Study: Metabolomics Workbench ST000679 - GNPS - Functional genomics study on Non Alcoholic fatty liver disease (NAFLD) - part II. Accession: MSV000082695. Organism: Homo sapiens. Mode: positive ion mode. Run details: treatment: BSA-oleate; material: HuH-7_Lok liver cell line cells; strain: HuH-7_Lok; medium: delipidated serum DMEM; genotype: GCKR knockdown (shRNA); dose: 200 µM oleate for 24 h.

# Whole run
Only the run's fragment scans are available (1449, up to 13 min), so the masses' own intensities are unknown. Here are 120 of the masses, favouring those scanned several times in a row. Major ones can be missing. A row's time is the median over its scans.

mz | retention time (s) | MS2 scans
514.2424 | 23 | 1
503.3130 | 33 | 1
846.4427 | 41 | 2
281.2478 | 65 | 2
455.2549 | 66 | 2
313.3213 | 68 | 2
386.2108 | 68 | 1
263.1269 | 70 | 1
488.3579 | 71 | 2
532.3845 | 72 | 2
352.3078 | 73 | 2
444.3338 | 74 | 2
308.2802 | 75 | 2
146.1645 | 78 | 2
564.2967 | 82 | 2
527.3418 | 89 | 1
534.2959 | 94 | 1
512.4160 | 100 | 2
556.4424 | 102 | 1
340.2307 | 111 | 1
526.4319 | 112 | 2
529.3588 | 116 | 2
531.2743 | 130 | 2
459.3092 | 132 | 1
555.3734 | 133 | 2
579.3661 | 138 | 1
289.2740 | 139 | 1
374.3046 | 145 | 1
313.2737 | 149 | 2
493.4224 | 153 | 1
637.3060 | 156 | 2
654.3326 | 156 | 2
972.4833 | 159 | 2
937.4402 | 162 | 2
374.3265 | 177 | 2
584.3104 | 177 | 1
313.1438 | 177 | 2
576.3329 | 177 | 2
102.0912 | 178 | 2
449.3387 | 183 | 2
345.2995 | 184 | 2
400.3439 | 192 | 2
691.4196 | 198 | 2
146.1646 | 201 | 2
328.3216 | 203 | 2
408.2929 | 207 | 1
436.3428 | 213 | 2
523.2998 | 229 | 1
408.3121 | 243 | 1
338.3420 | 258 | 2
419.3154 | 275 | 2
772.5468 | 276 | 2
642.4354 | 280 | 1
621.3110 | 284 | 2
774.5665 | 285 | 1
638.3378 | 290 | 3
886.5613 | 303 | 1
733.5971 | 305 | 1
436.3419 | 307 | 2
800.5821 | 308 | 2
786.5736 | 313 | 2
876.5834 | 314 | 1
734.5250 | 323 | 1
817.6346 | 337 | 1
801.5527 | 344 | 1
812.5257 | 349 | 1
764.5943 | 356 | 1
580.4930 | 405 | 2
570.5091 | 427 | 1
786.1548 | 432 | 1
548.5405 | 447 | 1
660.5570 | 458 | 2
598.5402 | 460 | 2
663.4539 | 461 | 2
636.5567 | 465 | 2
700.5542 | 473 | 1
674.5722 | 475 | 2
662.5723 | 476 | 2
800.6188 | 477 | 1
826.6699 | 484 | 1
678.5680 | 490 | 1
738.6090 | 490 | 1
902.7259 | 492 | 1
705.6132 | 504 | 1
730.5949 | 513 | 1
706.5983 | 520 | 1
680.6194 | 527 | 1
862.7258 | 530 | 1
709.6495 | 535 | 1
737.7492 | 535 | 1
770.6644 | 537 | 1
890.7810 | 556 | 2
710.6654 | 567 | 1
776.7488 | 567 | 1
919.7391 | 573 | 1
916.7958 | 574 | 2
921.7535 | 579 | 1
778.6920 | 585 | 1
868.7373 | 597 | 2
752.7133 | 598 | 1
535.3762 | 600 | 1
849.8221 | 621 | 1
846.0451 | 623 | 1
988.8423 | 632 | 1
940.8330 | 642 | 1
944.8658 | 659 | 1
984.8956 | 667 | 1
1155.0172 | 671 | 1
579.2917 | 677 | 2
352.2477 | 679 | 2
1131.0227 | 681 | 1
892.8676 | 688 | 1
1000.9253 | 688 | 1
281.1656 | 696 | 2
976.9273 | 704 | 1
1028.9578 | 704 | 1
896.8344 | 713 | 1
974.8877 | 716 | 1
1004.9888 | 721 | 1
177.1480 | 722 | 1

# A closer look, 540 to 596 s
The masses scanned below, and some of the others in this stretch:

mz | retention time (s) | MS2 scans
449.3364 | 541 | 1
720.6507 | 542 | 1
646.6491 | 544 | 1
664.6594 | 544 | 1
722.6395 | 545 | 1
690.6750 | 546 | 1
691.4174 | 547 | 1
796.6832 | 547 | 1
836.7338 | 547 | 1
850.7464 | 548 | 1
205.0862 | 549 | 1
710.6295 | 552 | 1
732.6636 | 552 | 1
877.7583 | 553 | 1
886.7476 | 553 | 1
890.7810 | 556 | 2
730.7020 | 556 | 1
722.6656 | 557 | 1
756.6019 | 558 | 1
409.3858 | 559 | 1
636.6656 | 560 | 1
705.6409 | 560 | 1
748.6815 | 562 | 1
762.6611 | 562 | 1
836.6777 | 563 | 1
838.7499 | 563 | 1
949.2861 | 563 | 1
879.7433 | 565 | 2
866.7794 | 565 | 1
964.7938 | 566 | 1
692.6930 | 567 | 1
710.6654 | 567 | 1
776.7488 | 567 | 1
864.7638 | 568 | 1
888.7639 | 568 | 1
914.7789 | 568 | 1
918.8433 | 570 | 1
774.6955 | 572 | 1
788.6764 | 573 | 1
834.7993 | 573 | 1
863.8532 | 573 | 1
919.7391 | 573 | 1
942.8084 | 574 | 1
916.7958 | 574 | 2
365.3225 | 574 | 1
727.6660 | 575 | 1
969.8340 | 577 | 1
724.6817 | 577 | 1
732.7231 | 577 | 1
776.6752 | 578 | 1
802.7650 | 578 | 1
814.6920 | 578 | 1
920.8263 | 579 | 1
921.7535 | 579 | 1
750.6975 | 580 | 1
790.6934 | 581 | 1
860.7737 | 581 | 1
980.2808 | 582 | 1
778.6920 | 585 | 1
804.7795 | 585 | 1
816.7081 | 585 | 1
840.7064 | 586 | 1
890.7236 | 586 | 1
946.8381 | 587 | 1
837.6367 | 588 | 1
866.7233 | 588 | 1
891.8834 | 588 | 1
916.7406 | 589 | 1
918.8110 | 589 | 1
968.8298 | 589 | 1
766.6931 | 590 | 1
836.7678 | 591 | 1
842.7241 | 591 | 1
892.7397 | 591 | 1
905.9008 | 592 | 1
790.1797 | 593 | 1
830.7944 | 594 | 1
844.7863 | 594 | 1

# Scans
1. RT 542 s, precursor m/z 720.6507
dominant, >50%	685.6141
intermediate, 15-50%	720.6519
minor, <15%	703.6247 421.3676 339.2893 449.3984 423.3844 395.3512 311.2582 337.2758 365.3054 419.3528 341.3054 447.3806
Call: Tentative composition C45H86NO5+.
Annotated peaks:
  720.6519: precursor
  703.6247: C45H83O5+ (loss of NH3)
  685.6141: C45H81O4+ (loss of H2O + NH3)
  449.3984: C29H53O3+
  423.3844: C27H51O3+
  421.3676: C27H49O3+
  395.3512: C25H47O3+
  339.2893: C21H39O3+

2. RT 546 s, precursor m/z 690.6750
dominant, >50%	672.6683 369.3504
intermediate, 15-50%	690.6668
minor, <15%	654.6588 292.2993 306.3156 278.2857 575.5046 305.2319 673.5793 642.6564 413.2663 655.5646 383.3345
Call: A weak lead: Cer 45:2;O2, C45H87NO3, [M+H]+.
Annotated peaks:
  690.6668: precursor
  672.6683: C45H86NO2+ (loss of H2O)
  369.3504: C27H45+
  306.3156: C21H40N+
  292.2993: C20H38N+

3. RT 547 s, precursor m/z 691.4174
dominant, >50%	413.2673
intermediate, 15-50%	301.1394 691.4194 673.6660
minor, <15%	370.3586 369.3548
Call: Tentative composition C40H60NaO8+.
Annotated peaks:
  691.4194: precursor
  301.1394: C16H22NaO4+

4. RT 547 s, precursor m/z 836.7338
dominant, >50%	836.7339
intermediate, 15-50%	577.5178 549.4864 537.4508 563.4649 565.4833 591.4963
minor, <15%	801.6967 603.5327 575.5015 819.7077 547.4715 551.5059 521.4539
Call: Likely formula C51H94O7 ([M+NH4]+, ion C51H98NO7+).
Annotated peaks:
  836.7339: precursor
  819.7077: C51H95O7+ (loss of NH3)
  801.6967: C51H93O6+ (loss of H2O + NH3)
  603.5327: C39H71O4+
  591.4963: C37H67O5+
  577.5178: C37H69O4+
  575.5015: C37H67O4+
  565.4833: C35H65O5+
  563.4649: C35H63O5+
  551.5059: C35H67O4+
  549.4864: C35H65O4+
  547.4715: C35H63O4+
  537.4508: C33H61O5+
  521.4539: C33H61O4+

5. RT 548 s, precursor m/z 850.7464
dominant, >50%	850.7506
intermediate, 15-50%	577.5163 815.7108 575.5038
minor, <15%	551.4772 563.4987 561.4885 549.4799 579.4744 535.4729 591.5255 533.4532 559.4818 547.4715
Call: Likely formula C52H96O7 ([M+NH4]+, ion C52H100NO7+).
Annotated peaks:
  850.7506: precursor
  815.7108: C52H95O6+ (loss of H2O + NH3)
  577.5163: C37H69O4+
  575.5038: C37H67O4+
  561.4885: C36H65O4+
  547.4715: C35H63O4+
  535.4729: C34H63O4+
  533.4532: C34H61O4+

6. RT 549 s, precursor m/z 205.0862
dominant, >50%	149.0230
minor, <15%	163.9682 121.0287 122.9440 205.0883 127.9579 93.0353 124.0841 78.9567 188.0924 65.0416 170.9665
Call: Likely Monobutyl phthalate, CCCCOC(=O)c1ccccc1C(=O)O or a close isomer (C12H14O4, [M+H-H2O]+).
Chance of each structure for C12H14O4 [M+H-H2O]+:
  Monobutyl phthalate, CCCCOC(=O)c1ccccc1C(=O)O, p=0.39
  something else, p=0.61
Annotated peaks:
  149.0230: C8H5O3+ (loss of C4H8)
  121.0287: C7H5O2+ (loss of C5H8O)

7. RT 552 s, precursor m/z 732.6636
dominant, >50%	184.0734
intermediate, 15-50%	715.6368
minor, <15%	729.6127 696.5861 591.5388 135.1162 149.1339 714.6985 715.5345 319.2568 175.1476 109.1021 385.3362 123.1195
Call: Losses from the precursor: NH3 to 715.6368. Fragments with one fitting formula: 135.1162 C10H15+. No confident formula. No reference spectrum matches.

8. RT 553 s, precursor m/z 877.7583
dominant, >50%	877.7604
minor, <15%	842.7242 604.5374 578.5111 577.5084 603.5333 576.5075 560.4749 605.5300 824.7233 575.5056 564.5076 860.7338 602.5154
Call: Tentative composition C53H101N2O7+. This ion alone may not settle the call.
Annotated peaks:
  877.7604: precursor
  860.7338: C53H98NO7+ (loss of NH3)
  842.7242: C53H96NO6+ (loss of H2O + NH3)
  602.5154: C38H68NO4+
  578.5111: C36H68NO4+
  577.5084: C36H67NO4+•
  575.5056: C37H67O4+

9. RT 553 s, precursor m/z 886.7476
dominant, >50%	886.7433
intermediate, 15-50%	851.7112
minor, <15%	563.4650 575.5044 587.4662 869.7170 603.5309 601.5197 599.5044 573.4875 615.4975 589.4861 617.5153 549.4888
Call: Tentative composition C55H100NO7+.
Annotated peaks:
  886.7433: precursor
  869.7170: C55H97O7+ (loss of NH3)
  851.7112: C55H95O6+ (loss of H2O + NH3)
  617.5153: C39H69O5+
  615.4975: C39H67O5+
  603.5309: C39H71O4+
  601.5197: C39H69O4+
  599.5044: C39H67O4+
  587.4662: C37H63O5+
  575.5044: C37H67O4+
  573.4875: C37H65O4+
  563.4650: C35H63O5+
  549.4888: C35H65O4+

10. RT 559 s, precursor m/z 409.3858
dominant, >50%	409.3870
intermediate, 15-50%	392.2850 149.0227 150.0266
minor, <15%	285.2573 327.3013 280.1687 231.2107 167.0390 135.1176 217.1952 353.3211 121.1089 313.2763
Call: Losses from the precursor: C4H8 to 353.3211. Fragments with one fitting formula: 135.1176 C10H15+. No confident formula. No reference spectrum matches.

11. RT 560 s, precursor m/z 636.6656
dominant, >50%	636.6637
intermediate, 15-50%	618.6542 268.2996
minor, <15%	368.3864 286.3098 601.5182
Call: Tentatively N-[(2S,3R)-3-hydroxyoctadecan-2-yl]tetracosanamide, CCCCCCCCCCCCCCCCCCCCCCCC(=O)NC(C)C(O)CCCCCCCCCCCCCCC or a related isomer (C42H85NO2, [M+H]+).
Annotated peaks:
  636.6637: precursor
  618.6542: C42H84NO+ (loss of H2O)
  368.3864: C24H50NO+
  286.3098: C18H40NO+
  268.2996: C18H38N+

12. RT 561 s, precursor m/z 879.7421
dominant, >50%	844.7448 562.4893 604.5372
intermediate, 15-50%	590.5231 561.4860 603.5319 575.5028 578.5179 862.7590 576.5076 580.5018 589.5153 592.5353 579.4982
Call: Tentative composition C55H100NaO6+.

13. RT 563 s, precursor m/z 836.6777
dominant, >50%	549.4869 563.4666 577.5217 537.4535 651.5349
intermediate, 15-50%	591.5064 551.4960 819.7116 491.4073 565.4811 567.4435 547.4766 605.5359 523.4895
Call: Tentative composition C53H90NO6+. Likely class: Glycerolipids.
Annotated peaks:
  651.5349: C43H71O4+ (loss of C10H19NO2)
  605.5359: C38H71NO4+•
  567.4435: C37H59O4+
  565.4811: C35H65O5+
  563.4666: C35H63O5+
  549.4869: C35H65O4+
  523.4895: C37H63O+
  491.4073: C31H55O4+

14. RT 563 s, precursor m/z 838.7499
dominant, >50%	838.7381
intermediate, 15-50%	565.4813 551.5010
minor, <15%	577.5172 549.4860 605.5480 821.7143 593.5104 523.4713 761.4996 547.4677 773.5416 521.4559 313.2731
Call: Tentative composition C51H100NO7+.
Annotated peaks:
  838.7381: precursor
  605.5480: C39H73O4+
  593.5104: C37H69O5+
  577.5172: C37H69O4+
  565.4813: C35H65O5+
  551.5010: C35H67O4+
  549.4860: C35H65O4+
  523.4713: C33H63O4+
  521.4559: C33H61O4+
  313.2731: C19H37O3+

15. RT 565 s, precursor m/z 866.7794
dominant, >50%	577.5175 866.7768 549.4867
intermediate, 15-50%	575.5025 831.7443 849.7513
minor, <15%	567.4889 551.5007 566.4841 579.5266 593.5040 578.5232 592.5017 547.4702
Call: Likely formula C53H100O7 ([M+NH4]+, ion C53H104NO7+).
Annotated peaks:
  866.7768: precursor
  849.7513: C53H101O7+ (loss of NH3)
  831.7443: C53H99O6+ (loss of H2O + NH3)
  577.5175: C37H69O4+
  551.5007: C35H67O4+
  549.4867: C35H65O4+

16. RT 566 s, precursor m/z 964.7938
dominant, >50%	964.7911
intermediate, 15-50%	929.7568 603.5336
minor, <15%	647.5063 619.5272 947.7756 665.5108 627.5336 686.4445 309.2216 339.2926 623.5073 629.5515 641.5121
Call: Tentative composition C61H106NO7+.
Annotated peaks:
  964.7911: precursor
  929.7568: C61H101O6+ (loss of H2O + NH3)
  665.5108: C43H69O5+
  647.5063: C43H67O4+
  641.5121: C41H69O5+
  629.5515: C41H73O4+
  627.5336: C41H71O4+
  619.5272: C39H71O5+
  603.5336: C39H71O4+
  309.2216: C22H29O+

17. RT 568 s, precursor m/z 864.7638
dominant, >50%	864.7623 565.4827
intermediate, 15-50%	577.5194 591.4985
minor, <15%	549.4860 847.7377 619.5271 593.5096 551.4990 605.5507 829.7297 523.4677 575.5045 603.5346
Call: Tentative composition C53H102NO7+.
Annotated peaks:
  864.7623: precursor
  847.7377: C53H99O7+ (loss of NH3)
  829.7297: C53H97O6+ (loss of H2O + NH3)
  619.5271: C39H71O5+
  605.5507: C39H73O4+
  593.5096: C37H69O5+
  591.4985: C37H67O5+
  577.5194: C37H69O4+
  565.4827: C35H65O5+
  551.4990: C35H67O4+
  549.4860: C35H65O4+

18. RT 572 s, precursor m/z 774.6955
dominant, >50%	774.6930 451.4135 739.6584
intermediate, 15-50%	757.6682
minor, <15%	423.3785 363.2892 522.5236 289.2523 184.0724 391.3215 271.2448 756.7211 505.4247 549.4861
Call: Tentative composition C49H92NO5+.
Annotated peaks:
  774.6930: precursor
  757.6682: C49H89O5+ (loss of NH3)
  739.6584: C49H87O4+ (loss of H2O + NH3)
  522.5236: C34H68NO2+
  505.4247: C32H57O4+
  451.4135: C29H55O3+
  391.3215: C25H43O3+
  363.2892: C23H39O3+
  289.2523: C20H33O+

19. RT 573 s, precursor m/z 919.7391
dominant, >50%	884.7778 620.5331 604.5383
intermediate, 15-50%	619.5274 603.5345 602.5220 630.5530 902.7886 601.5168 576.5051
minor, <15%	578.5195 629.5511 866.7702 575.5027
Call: Composition C57H100NaO7+; not identified further. Likely class: Glycerolipids. This ion alone may not settle the call.

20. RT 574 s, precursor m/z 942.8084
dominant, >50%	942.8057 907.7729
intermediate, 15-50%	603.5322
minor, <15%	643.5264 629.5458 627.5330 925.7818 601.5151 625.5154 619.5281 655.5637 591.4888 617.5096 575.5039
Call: Likely formula C59H104O7 ([M+NH4]+, ion C59H108NO7+).
Annotated peaks:
  942.8057: precursor
  925.7818: C59H105O7+ (loss of NH3)
  907.7729: C59H103O6+ (loss of H2O + NH3)
  655.5637: C43H75O4+
  643.5264: C41H71O5+
  629.5458: C41H73O4+
  627.5330: C41H71O4+
  625.5154: C41H69O4+
  619.5281: C39H71O5+
  617.5096: C39H69O5+
  603.5322: C39H71O4+
  601.5151: C39H69O4+
  575.5039: C37H67O4+

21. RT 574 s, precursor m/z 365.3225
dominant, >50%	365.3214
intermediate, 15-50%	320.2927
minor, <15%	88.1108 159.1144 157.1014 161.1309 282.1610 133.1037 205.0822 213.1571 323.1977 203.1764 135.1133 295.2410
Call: Fragments with one fitting formula: 157.1014 C12H13+. No confident formula. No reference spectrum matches.

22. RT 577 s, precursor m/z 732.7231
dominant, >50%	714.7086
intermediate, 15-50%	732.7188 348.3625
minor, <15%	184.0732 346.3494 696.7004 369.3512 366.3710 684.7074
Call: A weak lead: Cer 48:2;O2, C48H93NO3, [M+H]+.
Annotated peaks:
  732.7188: precursor
  714.7086: C48H92NO2+ (loss of H2O)
  696.7004: C48H90NO+ (loss of 2 H2O)
  369.3512: C27H45+
  348.3625: C24H46N+

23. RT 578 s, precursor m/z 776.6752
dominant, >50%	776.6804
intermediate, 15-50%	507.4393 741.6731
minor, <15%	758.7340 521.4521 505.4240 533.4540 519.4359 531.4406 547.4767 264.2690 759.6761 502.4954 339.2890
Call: Likely formula C48H86O6 ([M+NH4]+, ion C48H90NO6+). Likely class: Glycerolipids.
Annotated peaks:
  776.6804: precursor
  759.6761: C48H89NO5+•
  533.4540: C34H61O4+
  531.4406: C34H59O4+
  521.4521: C33H61O4+
  507.4393: C32H59O4+
  505.4240: C32H57O4+
  502.4954: C34H64NO+
  339.2890: C21H39O3+
  264.2690: C18H34N+

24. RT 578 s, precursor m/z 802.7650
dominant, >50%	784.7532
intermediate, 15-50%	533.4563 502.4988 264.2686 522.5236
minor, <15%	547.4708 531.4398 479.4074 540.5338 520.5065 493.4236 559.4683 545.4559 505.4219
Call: Likely formula C52H99NO4 ([M+H]+, ion C52H100NO4+).
Chance of each structure for C52H99NO4 [M+H]+:
  CCCCCCCCC=CCCCCCCCC(=O)OCC(NC(=O)CCCCCCCCCCCCCCC)C(O)C=CCCCCCCCCCCCCC, p=0.37
  CCCCCCCCC=CCCCCCCCC(=O)NC(COC(=O)CCCCCCCCCCCCCCC)C(O)C=CCCCCCCCCCCCCC, p=0.06
  something else, p=0.57
Annotated peaks:
  784.7532: C52H98NO3+ (loss of H2O)
  547.4708: C35H63O4+
  540.5338: C34H70NO3+
  533.4563: C34H61O4+
  522.5236: C34H68NO2+
  520.5065: C34H66NO2+
  505.4219: C32H57O4+
  502.4988: C34H64NO+
  493.4236: C31H57O4+
  479.4074: C30H55O4+
  264.2686: C18H34N+

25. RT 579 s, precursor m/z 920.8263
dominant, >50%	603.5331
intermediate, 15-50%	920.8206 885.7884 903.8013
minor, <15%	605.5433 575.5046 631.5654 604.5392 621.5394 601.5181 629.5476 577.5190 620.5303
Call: Tentative composition C57H110NO7+.
Annotated peaks:
  920.8206: precursor
  903.8013: C57H107O7+ (loss of NH3)
  885.7884: C57H105O6+ (loss of H2O + NH3)
  631.5654: C41H75O4+
  603.5331: C39H71O4+
  575.5046: C37H67O4+

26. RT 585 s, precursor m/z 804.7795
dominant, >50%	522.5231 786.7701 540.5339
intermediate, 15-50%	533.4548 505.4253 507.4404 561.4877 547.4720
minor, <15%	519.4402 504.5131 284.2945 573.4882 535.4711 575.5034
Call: Tentative composition C52H102NO4+.
Chance of each structure for C52H101NO4 [M+H]+:
  CCCCCCCCC=CCCCCCCCC(=O)OCC(NC(=O)CCCCCCCCCCCCCCC)C(O)CCCCCCCCCCCCCCC (in silico), p=0.14
  something else, p=0.86
Annotated peaks:
  786.7701: C52H100NO3+ (loss of H2O)
  540.5339: C34H70NO3+
  535.4711: C34H63O4+
  522.5231: C34H68NO2+
  507.4404: C32H59O4+
  504.5131: C34H66NO+
  284.2945: C18H38NO+

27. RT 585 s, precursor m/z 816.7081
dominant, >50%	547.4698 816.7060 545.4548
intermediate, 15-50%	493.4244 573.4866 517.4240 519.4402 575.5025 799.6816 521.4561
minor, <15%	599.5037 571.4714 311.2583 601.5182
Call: [M+NH4]+ of TG 48:4, C51H90O6 (rule-based lipid annotation).
Annotated peaks:
  816.7060: precursor
  799.6816: C51H91O6+ (loss of NH3)
  601.5182: C39H69O4+
  599.5037: C39H67O4+
  575.5025: C37H67O4+
  573.4866: C37H65O4+
  571.4714: C37H63O4+
  547.4698: C35H63O4+
  545.4548: C35H61O4+
  521.4561: C33H61O4+
  519.4402: C33H59O4+
  517.4240: C33H57O4+
  493.4244: C31H57O4+
  311.2583: C19H35O3+

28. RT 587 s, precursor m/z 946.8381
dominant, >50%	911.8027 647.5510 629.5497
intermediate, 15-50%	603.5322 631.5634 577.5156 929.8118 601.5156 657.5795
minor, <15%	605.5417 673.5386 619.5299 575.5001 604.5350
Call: Tentative composition C59H112NO7+.
Annotated peaks:
  929.8118: C59H109O7+ (loss of NH3)
  911.8027: C59H107O6+ (loss of H2O + NH3)
  657.5795: C43H77O4+
  647.5510: C40H73NO5+•
  631.5634: C41H75O4+
  629.5497: C41H73O4+
  619.5299: C39H71O5+
  603.5322: C39H71O4+
  601.5156: C39H69O4+
  577.5156: C37H69O4+
  575.5001: C37H67O4+

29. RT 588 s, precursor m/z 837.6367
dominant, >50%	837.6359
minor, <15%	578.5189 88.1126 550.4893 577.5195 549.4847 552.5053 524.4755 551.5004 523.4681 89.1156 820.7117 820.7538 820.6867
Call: Appears at about the same time as scan 27, and together they fit one molecule, C51H90O6, as [M+NH4]+ there and [M+K]+ here. So this ion is probably C51H90KO6+.
Annotated peaks:
  837.6359: precursor
  578.5189: C39H71K+•
  577.5195: C37H69O4+
  551.5004: C35H67O4+
  550.4893: C37H67K+•
  549.4847: C35H65O4+
  523.4681: C33H63O4+

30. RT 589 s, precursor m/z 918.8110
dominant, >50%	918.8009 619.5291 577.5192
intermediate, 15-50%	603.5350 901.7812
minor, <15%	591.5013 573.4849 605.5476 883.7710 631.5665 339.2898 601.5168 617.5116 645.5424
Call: Tentative composition C57H108NO7+.
Annotated peaks:
  918.8009: precursor
  901.7812: C57H105O7+ (loss of NH3)
  883.7710: C57H103O6+ (loss of H2O + NH3)
  631.5665: C41H75O4+
  619.5291: C39H71O5+
  617.5116: C39H69O5+
  605.5476: C39H73O4+
  603.5350: C39H71O4+
  601.5168: C39H69O4+
  591.5013: C37H67O5+
  577.5192: C37H69O4+
  573.4849: C37H65O4+
  339.2898: C21H39O3+

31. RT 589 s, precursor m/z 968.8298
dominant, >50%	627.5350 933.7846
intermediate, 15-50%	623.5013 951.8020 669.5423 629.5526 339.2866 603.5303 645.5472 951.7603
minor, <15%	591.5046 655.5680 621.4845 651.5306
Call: Tentative composition C61H110NO7+.
Annotated peaks:
  951.8020: C61H107O7+ (loss of NH3)
  933.7846: C61H105O6+ (loss of H2O + NH3)
  669.5423: C43H73O5+
  655.5680: C43H75O4+
  651.5306: C43H71O4+
  645.5472: C41H73O5+
  629.5526: C41H73O4+
  627.5350: C41H71O4+
  623.5013: C41H67O4+
  603.5303: C39H71O4+
  339.2866: C21H39O3+

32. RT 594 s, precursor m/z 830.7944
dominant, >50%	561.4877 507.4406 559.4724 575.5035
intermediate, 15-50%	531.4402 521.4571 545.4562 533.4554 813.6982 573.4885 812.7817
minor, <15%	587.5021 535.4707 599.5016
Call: Likely formula C54H103NO4 ([M+H]+, ion C54H104NO4+). A better scan would help confirm this.
Chance of each structure for C54H103NO4 [M+H]+:
  CCCCCCCCC=CCCCCCCCC(=O)OCC(NC(=O)CCCCCCCCCCCCCCCCC)C(O)C=CCCCCCCCCCCCCC (in silico), p=0.11
  something else, p=0.89
Annotated peaks:
  812.7817: C54H102NO3+ (loss of H2O)
  575.5035: C37H67O4+
  561.4877: C36H65O4+
  535.4707: C34H63O4+
  533.4554: C34H61O4+
  521.4571: C33H61O4+
  507.4406: C32H59O4+

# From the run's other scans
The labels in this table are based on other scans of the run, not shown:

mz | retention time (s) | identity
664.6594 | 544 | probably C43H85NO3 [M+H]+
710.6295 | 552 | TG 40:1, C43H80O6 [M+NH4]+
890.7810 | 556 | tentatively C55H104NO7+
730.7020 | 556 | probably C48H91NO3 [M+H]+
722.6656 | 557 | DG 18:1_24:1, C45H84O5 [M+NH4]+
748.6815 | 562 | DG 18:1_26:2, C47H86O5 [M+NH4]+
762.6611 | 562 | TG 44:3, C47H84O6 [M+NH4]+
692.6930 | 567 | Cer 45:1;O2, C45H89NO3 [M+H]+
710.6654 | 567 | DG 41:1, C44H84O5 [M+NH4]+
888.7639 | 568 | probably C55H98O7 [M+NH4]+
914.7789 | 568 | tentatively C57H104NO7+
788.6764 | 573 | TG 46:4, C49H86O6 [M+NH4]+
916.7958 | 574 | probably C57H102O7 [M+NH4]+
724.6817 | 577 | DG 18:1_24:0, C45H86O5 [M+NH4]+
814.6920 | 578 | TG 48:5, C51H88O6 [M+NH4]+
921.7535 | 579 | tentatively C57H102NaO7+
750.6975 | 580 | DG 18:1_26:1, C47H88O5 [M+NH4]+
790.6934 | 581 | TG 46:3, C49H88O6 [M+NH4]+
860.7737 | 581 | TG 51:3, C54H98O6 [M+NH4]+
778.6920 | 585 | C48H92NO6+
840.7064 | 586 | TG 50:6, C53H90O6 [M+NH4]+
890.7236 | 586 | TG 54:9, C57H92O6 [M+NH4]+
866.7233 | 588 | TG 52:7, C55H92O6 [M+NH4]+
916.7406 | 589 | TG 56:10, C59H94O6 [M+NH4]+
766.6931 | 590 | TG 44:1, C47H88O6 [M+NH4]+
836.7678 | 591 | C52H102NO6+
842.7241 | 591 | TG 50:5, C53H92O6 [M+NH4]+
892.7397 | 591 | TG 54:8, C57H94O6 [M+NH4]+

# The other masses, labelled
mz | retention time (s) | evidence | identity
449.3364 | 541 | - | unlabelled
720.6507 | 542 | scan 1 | tentatively C45H86NO5+
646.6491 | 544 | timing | probably [M+H-H2O]+ of the molecule that gives 664.6594 (C43H85NO3)
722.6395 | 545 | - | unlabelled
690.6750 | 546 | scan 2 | tentatively Cer 45:2;O2, C45H87NO3 [M+H]+
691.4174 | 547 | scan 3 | tentatively C40H60NaO8+
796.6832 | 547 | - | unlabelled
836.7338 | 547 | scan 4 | probably C51H94O7 [M+NH4]+
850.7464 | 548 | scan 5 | probably C52H96O7 [M+NH4]+
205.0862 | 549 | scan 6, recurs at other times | likely Monobutyl phthalate or an isomer, C12H14O4 [M+H-H2O]+, usually a lab contaminant (perhaps background, or a peak's tail)
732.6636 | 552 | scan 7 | unlabelled
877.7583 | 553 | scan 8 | tentatively C53H101N2O7+
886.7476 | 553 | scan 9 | tentatively C55H100NO7+
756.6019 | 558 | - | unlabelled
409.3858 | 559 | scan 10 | unlabelled
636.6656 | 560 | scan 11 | tentatively N-[(2S,3R)-3-hydroxyoctadecan-2-yl]tetracosanamide or an isomer, C42H85NO2 [M+H]+
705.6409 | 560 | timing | probably [M+H]+ of the molecule that gives 722.6656 (DG 18:1_24:1)
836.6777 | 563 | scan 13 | tentatively C53H90NO6+
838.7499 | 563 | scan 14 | tentatively C51H100NO7+
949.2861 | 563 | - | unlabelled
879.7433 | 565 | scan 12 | tentatively C55H100NaO6+
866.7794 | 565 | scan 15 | probably C53H100O7 [M+NH4]+
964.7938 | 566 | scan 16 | tentatively C61H106NO7+
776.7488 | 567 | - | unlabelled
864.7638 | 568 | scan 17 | tentatively C53H102NO7+
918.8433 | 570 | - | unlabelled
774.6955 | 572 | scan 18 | tentatively C49H92NO5+
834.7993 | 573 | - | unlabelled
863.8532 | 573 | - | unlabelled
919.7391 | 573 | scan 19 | probably C57H100NaO7+
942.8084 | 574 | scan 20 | probably C59H104O7 [M+NH4]+
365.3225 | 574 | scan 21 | unlabelled
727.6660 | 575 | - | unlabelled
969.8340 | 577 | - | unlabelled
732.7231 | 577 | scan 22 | tentatively Cer 48:2;O2, C48H93NO3 [M+H]+
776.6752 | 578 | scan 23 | probably C48H86O6 [M+NH4]+
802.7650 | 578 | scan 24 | probably C52H99NO4 [M+H]+
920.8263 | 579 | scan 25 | tentatively C57H110NO7+
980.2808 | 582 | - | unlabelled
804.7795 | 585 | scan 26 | tentatively C52H102NO4+
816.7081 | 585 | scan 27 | TG 48:4, C51H90O6 [M+NH4]+
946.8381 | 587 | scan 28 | tentatively C59H112NO7+
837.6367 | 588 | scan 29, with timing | probably [M+K]+ of the molecule that gives 816.7081 (TG 48:4)
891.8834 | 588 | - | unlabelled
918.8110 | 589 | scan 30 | tentatively C57H108NO7+
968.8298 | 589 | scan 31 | tentatively C61H110NO7+
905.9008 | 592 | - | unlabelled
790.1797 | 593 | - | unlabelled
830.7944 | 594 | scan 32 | probably C54H103NO4 [M+H]+
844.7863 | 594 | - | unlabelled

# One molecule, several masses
- At 544 s, 2 masses probably come from one molecule, C43H85NO3: 664.6594 [M+H]+ and 646.6491 [M+H-H2O]+.
- At 557 s, 2 masses probably come from one molecule, DG 18:1_24:1 (C45H84O5): 722.6656 [M+NH4]+ and 705.6409 [M+H]+.
- At 585 s, 2 masses probably come from one molecule, TG 48:4 (C51H90O6): 816.7081 [M+NH4]+ and 837.6367 [M+K]+.